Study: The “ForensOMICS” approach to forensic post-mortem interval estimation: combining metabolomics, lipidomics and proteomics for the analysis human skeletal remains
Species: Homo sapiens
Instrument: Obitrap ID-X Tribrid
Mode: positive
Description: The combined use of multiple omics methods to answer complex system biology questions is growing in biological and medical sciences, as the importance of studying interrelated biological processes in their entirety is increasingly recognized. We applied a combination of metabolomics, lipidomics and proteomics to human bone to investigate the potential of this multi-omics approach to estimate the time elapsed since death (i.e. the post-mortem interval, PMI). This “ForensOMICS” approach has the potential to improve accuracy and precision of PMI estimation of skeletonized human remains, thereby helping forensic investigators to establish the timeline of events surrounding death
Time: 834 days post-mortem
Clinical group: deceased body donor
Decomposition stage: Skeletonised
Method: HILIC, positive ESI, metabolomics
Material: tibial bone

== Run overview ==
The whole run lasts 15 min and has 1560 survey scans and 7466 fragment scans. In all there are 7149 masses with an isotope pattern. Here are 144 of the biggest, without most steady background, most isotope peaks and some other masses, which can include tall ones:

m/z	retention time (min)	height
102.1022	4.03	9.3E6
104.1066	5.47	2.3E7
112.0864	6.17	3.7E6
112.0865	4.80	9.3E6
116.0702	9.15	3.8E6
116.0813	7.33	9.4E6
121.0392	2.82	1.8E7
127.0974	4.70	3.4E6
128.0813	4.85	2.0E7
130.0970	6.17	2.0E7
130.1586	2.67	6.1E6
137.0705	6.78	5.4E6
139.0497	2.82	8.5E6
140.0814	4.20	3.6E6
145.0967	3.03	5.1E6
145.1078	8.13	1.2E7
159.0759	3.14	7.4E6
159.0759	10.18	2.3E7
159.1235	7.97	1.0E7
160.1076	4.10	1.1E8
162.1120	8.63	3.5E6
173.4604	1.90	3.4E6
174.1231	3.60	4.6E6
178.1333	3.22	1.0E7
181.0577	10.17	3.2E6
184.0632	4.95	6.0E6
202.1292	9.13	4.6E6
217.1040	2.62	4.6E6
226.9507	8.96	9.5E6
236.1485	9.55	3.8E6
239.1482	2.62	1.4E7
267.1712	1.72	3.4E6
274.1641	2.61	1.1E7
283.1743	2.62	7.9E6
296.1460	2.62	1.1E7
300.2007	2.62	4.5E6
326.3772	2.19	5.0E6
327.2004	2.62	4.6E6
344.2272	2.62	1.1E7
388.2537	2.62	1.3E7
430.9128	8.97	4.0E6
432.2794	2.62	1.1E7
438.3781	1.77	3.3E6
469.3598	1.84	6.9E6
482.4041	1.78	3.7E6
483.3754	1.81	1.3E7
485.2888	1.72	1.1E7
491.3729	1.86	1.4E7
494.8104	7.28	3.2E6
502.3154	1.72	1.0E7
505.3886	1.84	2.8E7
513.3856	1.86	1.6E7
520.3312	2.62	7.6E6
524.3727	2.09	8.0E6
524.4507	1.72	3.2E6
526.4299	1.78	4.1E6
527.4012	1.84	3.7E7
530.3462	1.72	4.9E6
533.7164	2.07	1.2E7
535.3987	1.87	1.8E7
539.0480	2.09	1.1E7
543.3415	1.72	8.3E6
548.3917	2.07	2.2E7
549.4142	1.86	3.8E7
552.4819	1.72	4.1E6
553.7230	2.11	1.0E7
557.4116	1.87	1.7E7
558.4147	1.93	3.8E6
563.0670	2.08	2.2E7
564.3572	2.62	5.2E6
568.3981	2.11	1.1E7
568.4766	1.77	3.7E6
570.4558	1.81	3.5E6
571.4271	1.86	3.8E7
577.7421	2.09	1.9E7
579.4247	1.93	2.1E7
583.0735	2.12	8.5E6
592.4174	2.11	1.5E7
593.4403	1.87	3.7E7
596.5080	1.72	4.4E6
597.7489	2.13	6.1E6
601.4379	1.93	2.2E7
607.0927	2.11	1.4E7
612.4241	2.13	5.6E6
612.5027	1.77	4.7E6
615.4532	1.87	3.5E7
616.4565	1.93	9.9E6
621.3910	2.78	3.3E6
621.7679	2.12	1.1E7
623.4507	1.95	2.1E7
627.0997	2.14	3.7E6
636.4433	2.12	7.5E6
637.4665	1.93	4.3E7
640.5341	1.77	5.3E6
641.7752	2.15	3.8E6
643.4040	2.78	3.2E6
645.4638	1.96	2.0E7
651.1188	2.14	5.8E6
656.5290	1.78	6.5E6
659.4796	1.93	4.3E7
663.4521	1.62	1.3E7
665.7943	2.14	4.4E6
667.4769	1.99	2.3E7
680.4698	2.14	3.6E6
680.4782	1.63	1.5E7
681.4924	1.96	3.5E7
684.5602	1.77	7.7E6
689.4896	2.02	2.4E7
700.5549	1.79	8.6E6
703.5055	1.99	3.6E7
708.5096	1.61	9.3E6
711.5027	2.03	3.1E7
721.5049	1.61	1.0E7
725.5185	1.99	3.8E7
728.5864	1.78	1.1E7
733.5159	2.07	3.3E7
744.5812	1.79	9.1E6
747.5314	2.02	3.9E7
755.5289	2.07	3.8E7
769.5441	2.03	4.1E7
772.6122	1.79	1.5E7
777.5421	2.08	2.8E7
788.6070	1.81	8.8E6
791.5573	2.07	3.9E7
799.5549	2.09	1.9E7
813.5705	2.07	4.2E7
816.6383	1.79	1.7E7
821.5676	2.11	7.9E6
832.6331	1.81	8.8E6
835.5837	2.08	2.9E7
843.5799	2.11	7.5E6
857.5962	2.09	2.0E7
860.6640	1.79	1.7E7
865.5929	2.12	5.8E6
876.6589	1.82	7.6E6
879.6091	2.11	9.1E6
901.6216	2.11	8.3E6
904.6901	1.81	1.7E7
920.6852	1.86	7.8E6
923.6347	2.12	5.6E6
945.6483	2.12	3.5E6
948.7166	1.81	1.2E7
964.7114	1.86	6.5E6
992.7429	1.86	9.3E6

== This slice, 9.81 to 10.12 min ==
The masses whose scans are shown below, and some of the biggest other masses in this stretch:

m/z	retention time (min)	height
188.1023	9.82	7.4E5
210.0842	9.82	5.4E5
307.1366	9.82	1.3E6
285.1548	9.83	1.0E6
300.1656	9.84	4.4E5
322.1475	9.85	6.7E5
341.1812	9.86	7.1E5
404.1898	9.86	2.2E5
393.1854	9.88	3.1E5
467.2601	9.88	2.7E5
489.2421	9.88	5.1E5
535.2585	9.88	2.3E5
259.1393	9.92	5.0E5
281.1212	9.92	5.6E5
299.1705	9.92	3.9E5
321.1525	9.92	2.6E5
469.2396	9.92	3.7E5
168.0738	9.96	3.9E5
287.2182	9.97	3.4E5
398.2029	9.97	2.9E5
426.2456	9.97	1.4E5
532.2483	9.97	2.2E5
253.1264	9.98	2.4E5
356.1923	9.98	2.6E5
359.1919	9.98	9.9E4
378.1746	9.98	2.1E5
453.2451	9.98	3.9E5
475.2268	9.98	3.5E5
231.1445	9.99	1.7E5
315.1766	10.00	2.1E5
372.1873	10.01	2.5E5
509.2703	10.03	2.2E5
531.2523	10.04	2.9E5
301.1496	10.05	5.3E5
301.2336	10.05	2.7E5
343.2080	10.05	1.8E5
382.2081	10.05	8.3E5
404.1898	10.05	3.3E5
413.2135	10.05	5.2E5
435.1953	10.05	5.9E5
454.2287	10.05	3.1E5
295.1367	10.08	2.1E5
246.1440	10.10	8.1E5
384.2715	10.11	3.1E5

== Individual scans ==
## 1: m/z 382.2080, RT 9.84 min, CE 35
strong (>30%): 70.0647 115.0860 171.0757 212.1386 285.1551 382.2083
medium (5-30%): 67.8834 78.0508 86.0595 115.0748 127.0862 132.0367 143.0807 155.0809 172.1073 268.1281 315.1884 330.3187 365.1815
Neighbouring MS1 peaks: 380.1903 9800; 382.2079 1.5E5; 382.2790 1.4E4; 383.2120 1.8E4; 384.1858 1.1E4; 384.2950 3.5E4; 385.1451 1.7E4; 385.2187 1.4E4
Tentative composition C17H28N5O5+. This scan alone may not settle the call. Confidence 0.73.
Peak formulas, by exact mass:
  m/z 382.2083 precursor
  m/z 285.1551 C12H21N4O4+ loss of C5H7NO
  m/z 268.1281 C12H18N3O4+
  m/z 212.1386 C10H18N3O2+
  m/z 172.1073 C7H14N3O2+
  m/z 171.0757 C7H11N2O3+
  m/z 155.0809 C7H11N2O2+
  m/z 143.0807 C6H11N2O2+
  m/z 127.0862 C6H11N2O+
  m/z 115.0860 C5H11N2O+
  m/z 115.0748 C6H11O2+
  m/z 86.0595 C4H8NO+
  m/z 70.0647 C4H8N+
Candidates for C17H27N5O5 [M+H]+, with the chance of each:
  0.10 NC(=O)C1CCCN1C(=O)CNC(=O)C1CC(O)CN1C(=O)C1CCCN1 (in silico)
  0.90 none of these

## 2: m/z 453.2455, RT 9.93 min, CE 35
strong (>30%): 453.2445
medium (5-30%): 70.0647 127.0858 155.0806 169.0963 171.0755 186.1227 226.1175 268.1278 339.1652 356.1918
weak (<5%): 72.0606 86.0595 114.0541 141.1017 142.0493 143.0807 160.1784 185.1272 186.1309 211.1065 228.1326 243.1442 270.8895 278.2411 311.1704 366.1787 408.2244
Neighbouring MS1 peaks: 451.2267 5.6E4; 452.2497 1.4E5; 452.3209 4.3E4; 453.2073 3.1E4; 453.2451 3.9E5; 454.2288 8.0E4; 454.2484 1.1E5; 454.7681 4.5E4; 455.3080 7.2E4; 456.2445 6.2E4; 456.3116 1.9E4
Tentative composition C20H33N6O6+. Confidence 0.52.
Peak formulas, by exact mass:
  m/z 453.2445 precursor
  m/z 366.1787 C19H22N6O2+•
  m/z 356.1918 C15H26N5O5+ loss of C5H7NO
  m/z 339.1652 C15H23N4O5+
  m/z 311.1704 C14H23N4O4+
  m/z 268.1278 C12H18N3O4+
  m/z 243.1442 C10H19N4O3+
  m/z 228.1326 C10H18N3O3+
  m/z 226.1175 C10H16N3O3+
  m/z 211.1065 C10H15N2O3+
  m/z 186.1227 C8H16N3O2+
  m/z 185.1272 C9H17N2O2+
  m/z 171.0755 C7H11N2O3+
  m/z 169.0963 C8H13N2O2+
  m/z 155.0806 C7H11N2O2+
  m/z 143.0807 C6H11N2O2+
  m/z 142.0493 C6H8NO3+
  m/z 141.1017 C7H13N2O+
  m/z 127.0858 C6H11N2O+
  m/z 114.0541 C5H8NO2+
  m/z 86.0595 C4H8NO+
  m/z 70.0647 C4H8N+

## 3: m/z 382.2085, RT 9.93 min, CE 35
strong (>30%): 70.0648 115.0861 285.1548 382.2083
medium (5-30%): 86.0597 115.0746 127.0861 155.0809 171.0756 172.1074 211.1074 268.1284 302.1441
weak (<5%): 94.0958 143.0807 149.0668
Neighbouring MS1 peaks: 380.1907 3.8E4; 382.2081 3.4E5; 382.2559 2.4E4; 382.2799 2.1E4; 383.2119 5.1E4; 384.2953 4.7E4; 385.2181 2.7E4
Ion C17H28N5O5+, likely [M+H]+ of C17H27N5O5; structure open. Confidence 0.73.
Peak formulas, by exact mass:
  m/z 382.2083 precursor
  m/z 302.1441 C11H20N5O5+ loss of C6H8
  m/z 285.1548 C12H21N4O4+ loss of C5H7NO
  m/z 268.1284 C12H18N3O4+
  m/z 211.1074 C10H15N2O3+
  m/z 172.1074 C7H14N3O2+
  m/z 171.0756 C7H11N2O3+
  m/z 155.0809 C7H11N2O2+
  m/z 143.0807 C6H11N2O2+
  m/z 127.0861 C6H11N2O+
  m/z 115.0861 C5H11N2O+
  m/z 115.0746 C6H11O2+
  m/z 86.0597 C4H8NO+
  m/z 70.0648 C4H8N+
Candidates for C17H27N5O5 [M+H]+, with the chance of each:
  0.16 NC(=O)C1CCCN1C(=O)CNC(=O)C1CC(O)CN1C(=O)C1CCCN1 (in silico)
  0.84 none of these

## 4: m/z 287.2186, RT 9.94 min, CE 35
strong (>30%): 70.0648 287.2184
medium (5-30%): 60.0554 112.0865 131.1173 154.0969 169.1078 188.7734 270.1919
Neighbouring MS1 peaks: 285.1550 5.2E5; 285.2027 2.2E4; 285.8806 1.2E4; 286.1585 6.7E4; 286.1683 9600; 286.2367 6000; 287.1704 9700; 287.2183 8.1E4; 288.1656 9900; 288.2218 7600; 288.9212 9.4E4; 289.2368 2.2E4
Ion C12H27N6O2+, likely [M+H]+ of C12H26N6O2; structure open. Confidence 0.99. Class: Carboxylic acids and derivatives.
Peak formulas, by exact mass:
  m/z 287.2184 precursor
  m/z 270.1919 C12H24N5O2+ loss of NH3
  m/z 169.1078 C7H13N4O+
  m/z 154.0969 C7H12N3O+
  m/z 131.1173 C6H15N2O+
  m/z 112.0865 C5H10N3+
  m/z 70.0648 C4H8N+
Candidates for C12H26N6O2 [M+H]+, with the chance of each:
  0.19 CC(C)CNC(=O)CNC(=O)C(N)CCCN=C(N)N (in silico)
  0.81 none of these

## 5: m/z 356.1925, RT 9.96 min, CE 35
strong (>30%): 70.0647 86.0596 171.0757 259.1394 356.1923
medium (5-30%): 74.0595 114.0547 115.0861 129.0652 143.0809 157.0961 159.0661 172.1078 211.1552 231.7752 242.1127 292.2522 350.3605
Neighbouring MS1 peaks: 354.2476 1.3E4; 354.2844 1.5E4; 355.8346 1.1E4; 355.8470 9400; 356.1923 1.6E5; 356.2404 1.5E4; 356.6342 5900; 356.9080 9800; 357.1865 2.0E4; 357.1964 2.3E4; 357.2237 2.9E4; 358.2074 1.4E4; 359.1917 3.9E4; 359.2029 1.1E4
Ion C15H26N5O5+, likely [M+H]+ of C15H25N5O5; structure open. Confidence 0.82. Class: Polypeptides.
Peak formulas, by exact mass:
  m/z 356.1923 precursor
  m/z 259.1394 C10H19N4O4+ loss of C5H7NO
  m/z 242.1127 C10H16N3O4+
  m/z 211.1552 C10H19N4O+
  m/z 172.1078 C7H14N3O2+
  m/z 171.0757 C7H11N2O3+
  m/z 159.0661 C8H7N4+
  m/z 157.0961 C7H13N2O2+
  m/z 143.0809 C6H11N2O2+
  m/z 129.0652 C5H9N2O2+
  m/z 115.0861 C5H11N2O+
  m/z 114.0547 C5H8NO2+
  m/z 86.0596 C4H8NO+
  m/z 74.0595 C3H8NO+
  m/z 70.0647 C4H8N+
Candidates for C15H25N5O5 [M+H]+, with the chance of each:
  0.13 NC(=O)C1CCCN1C(=O)CNC(=O)C(CO)NC(=O)C1CCCN1 (in silico)
  0.87 none of these

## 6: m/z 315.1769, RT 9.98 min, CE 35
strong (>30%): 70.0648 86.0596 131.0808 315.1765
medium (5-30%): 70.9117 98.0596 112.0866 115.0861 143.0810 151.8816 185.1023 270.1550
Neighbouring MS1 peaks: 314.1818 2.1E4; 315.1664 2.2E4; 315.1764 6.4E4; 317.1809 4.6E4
Ion C12H23N6O4+, likely [M+H]+ of C12H22N6O4; structure open. Confidence 0.88.
Peak formulas, by exact mass:
  m/z 315.1765 precursor
  m/z 270.1550 C11H20N5O3+ loss of CH3NO
  m/z 185.1023 C7H13N4O2+
  m/z 143.0810 C6H11N2O2+
  m/z 131.0808 C5H11N2O2+
  m/z 115.0861 C5H11N2O+
  m/z 112.0866 C5H10N3+
  m/z 98.0596 C5H8NO+
  m/z 86.0596 C4H8NO+
  m/z 70.0648 C4H8N+
Candidates for C12H22N6O4 [M+H]+, with the chance of each:
  0.20 N=C(N)NCCCC(NC=O)C(=O)N1CC(O)CC1C(N)=O (in silico)
  0.80 none of these

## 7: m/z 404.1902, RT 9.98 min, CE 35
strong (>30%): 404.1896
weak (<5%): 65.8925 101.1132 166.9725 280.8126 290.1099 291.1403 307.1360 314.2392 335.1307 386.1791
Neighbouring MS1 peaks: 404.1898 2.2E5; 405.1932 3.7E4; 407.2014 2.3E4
Elutes with scan 3, and the two masses fit one molecule, C17H27N5O5, as [M+H]+ there and [M+Na]+ here. So this ion is probably C17H27N5NaO5+.
Peak formulas, by exact mass:
  m/z 404.1896 precursor
  m/z 386.1791 C17H25N5NaO4+ loss of H2O
  m/z 335.1307 C13H20N4NaO5+ loss of C4H7N
  m/z 307.1360 C12H20N4NaO4+ loss of C5H7NO
  m/z 290.1099 C12H17N3NaO4+

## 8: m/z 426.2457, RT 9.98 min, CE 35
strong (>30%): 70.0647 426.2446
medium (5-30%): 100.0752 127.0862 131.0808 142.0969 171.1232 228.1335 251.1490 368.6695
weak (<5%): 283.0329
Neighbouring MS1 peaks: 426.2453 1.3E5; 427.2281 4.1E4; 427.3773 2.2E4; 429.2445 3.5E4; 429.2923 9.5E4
No formula scored well. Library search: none.

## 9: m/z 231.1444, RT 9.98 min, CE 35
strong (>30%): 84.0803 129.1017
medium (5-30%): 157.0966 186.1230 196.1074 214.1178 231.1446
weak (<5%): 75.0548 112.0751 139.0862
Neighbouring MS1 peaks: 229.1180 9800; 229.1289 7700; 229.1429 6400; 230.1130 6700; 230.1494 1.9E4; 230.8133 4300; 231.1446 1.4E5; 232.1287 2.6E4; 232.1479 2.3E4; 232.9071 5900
Ion C9H19N4O3+, likely [M+H]+ of C9H18N4O3; structure open. Confidence 0.77. Class: Carboxylic acids and derivatives.
Peak formulas, by exact mass:
  m/z 231.1446 precursor
  m/z 214.1178 C9H16N3O3+ loss of NH3
  m/z 196.1074 C9H14N3O2+ loss of H2O + NH3
  m/z 186.1230 C8H16N3O2+ loss of CH3NO
  m/z 157.0966 C7H13N2O2+ loss of C2H6N2O
  m/z 139.0862 C7H11N2O+ loss of C2H8N2O2
  m/z 129.1017 C6H13N2O+
  m/z 112.0751 C6H10NO+
  m/z 84.0803 C5H10N+
  m/z 75.0548 C2H7N2O+

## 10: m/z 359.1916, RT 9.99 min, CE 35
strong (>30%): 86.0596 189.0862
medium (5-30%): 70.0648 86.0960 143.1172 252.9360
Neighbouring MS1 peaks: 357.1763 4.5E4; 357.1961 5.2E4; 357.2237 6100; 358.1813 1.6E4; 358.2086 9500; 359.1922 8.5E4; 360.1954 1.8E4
Ion C15H27N4O6+, likely [M+H]+ of C15H26N4O6; structure open. Confidence 1.00. Class: Carboxylic acids and derivatives.
Peak formulas, by exact mass:
  m/z 189.0862 C7H13N2O4+
  m/z 143.1172 C7H15N2O+
  m/z 86.0960 C5H12N+
  m/z 86.0596 C4H8NO+
  m/z 70.0648 C4H8N+
Candidates for C15H26N4O6 [M+H]+, with the chance of each:
  0.10 CC(C)CC(NC(=O)CN)C(=O)N1CC(O)CC1C(=O)NCC(=O)O (in silico)
  0.04 CCC(C)C(NC(=O)CN)C(=O)N1CC(O)CC1C(=O)NCC(=O)O (in silico)
  0.86 none of these

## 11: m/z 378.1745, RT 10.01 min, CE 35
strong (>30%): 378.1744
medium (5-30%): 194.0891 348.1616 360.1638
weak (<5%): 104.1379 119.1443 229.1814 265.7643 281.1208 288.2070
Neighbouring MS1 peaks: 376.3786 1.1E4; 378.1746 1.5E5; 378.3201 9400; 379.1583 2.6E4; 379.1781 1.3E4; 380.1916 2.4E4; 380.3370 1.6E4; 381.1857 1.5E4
Tentative composition C15H25N5NaO5+. Another ion of the same compound would help confirm this.

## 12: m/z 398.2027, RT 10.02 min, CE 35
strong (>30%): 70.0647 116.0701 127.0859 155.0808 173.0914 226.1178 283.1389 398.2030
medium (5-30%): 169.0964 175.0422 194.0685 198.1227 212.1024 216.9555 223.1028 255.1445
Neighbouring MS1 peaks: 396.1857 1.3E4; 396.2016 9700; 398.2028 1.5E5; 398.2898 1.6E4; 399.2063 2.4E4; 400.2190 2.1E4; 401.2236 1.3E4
Likely CC(NC(=O)C1CCCN1C(=O)CN)C(=O)NCC(=O)N1CCCC1C(=O)O or a close isomer (C17H27N5O6, [M+H]+). Confidence 0.78. Class: Polypeptides.
Peak formulas, by exact mass:
  m/z 398.2030 precursor
  m/z 283.1389 C12H19N4O4+
  m/z 255.1445 C11H19N4O3+
  m/z 226.1178 C10H16N3O3+
  m/z 223.1028 C6H15N4O5+
  m/z 212.1024 C9H14N3O3+
  m/z 198.1227 C9H16N3O2+
  m/z 173.0914 C7H13N2O3+
  m/z 169.0964 C8H13N2O2+
  m/z 155.0808 C7H11N2O2+
  m/z 127.0859 C6H11N2O+
  m/z 116.0701 C5H10NO2+
  m/z 70.0647 C4H8N+

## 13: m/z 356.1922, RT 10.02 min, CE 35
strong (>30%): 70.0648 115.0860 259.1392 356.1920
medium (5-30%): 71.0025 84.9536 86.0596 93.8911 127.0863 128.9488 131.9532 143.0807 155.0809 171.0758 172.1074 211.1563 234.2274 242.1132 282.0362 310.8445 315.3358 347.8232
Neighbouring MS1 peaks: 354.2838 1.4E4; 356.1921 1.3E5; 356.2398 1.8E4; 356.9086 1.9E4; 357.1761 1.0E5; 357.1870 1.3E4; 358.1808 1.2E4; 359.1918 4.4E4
Ion C15H26N5O5+, likely [M+H]+ of C15H25N5O5; structure open. Confidence 0.81. Class: Polypeptides.
Peak formulas, by exact mass:
  m/z 356.1920 precursor
  m/z 259.1392 C10H19N4O4+ loss of C5H7NO
  m/z 242.1132 C10H16N3O4+
  m/z 172.1074 C7H14N3O2+
  m/z 171.0758 C7H11N2O3+
  m/z 155.0809 C7H11N2O2+
  m/z 143.0807 C6H11N2O2+
  m/z 127.0863 C6H11N2O+
  m/z 115.0860 C5H11N2O+
  m/z 86.0596 C4H8NO+
  m/z 70.0648 C4H8N+
Candidates for C15H25N5O5 [M+H]+, with the chance of each:
  0.13 NC(=O)C1CCCN1C(=O)CNC(=O)C(CO)NC(=O)C1CCCN1 (in silico)
  0.87 none of these

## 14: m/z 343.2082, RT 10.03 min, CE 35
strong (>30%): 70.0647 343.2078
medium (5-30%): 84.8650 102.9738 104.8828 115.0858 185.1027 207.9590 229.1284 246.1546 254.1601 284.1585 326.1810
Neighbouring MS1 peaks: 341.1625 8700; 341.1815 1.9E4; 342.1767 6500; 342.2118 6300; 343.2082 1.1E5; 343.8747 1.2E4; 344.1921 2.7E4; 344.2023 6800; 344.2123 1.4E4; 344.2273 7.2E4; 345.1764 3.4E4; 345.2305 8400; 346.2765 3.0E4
Losses from the precursor: NH3 to 326.1810. No formula scored well. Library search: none. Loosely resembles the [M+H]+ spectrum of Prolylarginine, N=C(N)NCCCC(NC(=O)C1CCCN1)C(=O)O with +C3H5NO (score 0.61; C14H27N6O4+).

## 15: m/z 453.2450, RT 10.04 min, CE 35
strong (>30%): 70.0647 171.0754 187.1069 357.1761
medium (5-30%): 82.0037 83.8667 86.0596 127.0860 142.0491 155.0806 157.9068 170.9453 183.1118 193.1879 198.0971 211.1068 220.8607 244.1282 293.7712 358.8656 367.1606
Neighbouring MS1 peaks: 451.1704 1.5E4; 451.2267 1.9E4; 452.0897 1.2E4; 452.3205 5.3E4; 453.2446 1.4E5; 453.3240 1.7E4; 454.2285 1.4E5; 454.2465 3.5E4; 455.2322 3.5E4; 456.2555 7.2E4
No formula scored well. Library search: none.

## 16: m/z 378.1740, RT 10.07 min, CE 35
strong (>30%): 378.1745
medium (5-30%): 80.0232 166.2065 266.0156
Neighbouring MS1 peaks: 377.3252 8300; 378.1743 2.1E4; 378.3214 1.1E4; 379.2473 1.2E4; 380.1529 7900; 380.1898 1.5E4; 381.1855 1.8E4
Tentative composition C15H25N5NaO5+. Another ion of the same compound would help confirm this.

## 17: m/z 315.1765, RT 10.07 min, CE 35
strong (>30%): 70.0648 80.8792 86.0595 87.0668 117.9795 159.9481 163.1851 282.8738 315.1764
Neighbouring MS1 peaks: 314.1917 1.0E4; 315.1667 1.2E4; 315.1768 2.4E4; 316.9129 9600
Tentative composition C12H23N6O4+. This scan alone may not settle the call.

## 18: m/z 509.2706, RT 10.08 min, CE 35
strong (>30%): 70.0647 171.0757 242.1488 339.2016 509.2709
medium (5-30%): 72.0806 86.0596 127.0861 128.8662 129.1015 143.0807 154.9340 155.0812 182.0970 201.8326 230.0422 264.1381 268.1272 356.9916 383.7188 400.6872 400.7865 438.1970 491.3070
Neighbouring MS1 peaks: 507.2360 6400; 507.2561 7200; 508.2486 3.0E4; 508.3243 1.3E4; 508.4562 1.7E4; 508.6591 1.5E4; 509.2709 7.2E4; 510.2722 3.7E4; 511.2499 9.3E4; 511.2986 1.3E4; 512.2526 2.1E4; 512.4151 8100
Tentative composition C23H37N6O7+. Confidence 0.61.
Peak formulas, by exact mass:
  m/z 509.2709 precursor
  m/z 438.1970 C19H28N5O7+ loss of C4H9N
  m/z 339.2016 C16H27N4O4+
  m/z 268.1272 C12H18N3O4+
  m/z 242.1488 C11H20N3O3+
  m/z 230.0422 C10H6N4O3+•
  m/z 171.0757 C7H11N2O3+
  m/z 155.0812 C7H11N2O2+
  m/z 143.0807 C6H11N2O2+
  m/z 129.1015 C6H13N2O+
  m/z 127.0861 C6H11N2O+
  m/z 86.0596 C4H8NO+
  m/z 72.0806 C4H10N+
  m/z 70.0647 C4H8N+

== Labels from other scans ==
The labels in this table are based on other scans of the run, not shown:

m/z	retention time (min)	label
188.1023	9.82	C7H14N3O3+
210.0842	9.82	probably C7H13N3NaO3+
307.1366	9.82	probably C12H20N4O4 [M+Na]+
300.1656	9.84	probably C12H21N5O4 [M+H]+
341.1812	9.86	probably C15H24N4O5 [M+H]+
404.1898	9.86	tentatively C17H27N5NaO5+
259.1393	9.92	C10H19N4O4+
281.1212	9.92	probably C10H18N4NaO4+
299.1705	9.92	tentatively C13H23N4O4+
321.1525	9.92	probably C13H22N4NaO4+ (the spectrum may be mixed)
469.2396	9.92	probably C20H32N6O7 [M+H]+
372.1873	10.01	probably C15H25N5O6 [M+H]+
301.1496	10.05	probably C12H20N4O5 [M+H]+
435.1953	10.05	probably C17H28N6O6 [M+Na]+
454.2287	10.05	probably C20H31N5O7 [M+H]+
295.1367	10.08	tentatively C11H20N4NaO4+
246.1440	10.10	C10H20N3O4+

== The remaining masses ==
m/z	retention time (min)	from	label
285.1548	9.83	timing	probably [M+H]+ of the molecule that gives 307.1366 (C12H20N4O4)
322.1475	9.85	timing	probably [M+Na]+ of the molecule that gives 300.1656 (C12H21N5O4)
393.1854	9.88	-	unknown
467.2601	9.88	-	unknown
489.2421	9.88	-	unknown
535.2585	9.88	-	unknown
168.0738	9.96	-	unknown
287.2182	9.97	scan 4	probably C12H26N6O2 [M+H]+
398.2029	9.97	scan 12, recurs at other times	likely CC(NC(=O)C1CCCN1C(=O)CN)C(=O)NCC(=O)N1CCCC1C(=O)O or an isomer, C17H27N5O6 [M+H]+ (perhaps background, or a peak's tail)
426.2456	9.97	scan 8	unknown
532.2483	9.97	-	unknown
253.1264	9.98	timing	probably [M+Na]+ of the molecule that gives 231.1445 (C9H18N4O3)
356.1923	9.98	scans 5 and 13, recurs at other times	probably C15H25N5O5 [M+H]+ (perhaps background, or a peak's tail)
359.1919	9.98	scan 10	probably C15H26N4O6 [M+H]+
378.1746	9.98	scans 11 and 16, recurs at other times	tentatively C15H25N5NaO5+ (perhaps background, or a peak's tail)
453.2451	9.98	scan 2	tentatively C20H33N6O6+
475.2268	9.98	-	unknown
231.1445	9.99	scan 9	probably C9H18N4O3 [M+H]+
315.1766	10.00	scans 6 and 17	probably C12H22N6O4 [M+H]+
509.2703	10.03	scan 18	tentatively C23H37N6O7+
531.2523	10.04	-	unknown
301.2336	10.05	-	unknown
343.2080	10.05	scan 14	unknown
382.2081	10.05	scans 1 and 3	probably C17H27N5O5 [M+H]+
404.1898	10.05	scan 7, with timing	probably [M+Na]+ of the molecule that gives 382.2081 (C17H27N5O5)
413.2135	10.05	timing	probably [M+H]+ of the molecule that gives 435.1953 (C17H28N6O6)
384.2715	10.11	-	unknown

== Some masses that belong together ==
- At 9.82 min, 2 masses probably come from one molecule, C12H20N4O4: 307.1366 [M+Na]+ and 285.1548 [M+H]+.
- At 9.84 min, 2 masses probably come from one molecule, C12H21N5O4: 300.1656 [M+H]+ and 322.1475 [M+Na]+.
- At 9.99 min, 2 masses probably come from one molecule, C9H18N4O3: 231.1445 [M+H]+ and 253.1264 [M+Na]+.
- At 10.05 min, 2 masses probably come from one molecule, C17H27N5O5: 382.2081 [M+H]+ and 404.1898 [M+Na]+.
- At 10.05 min, 2 masses probably come from one molecule, C17H28N6O6: 435.1953 [M+Na]+ and 413.2135 [M+H]+.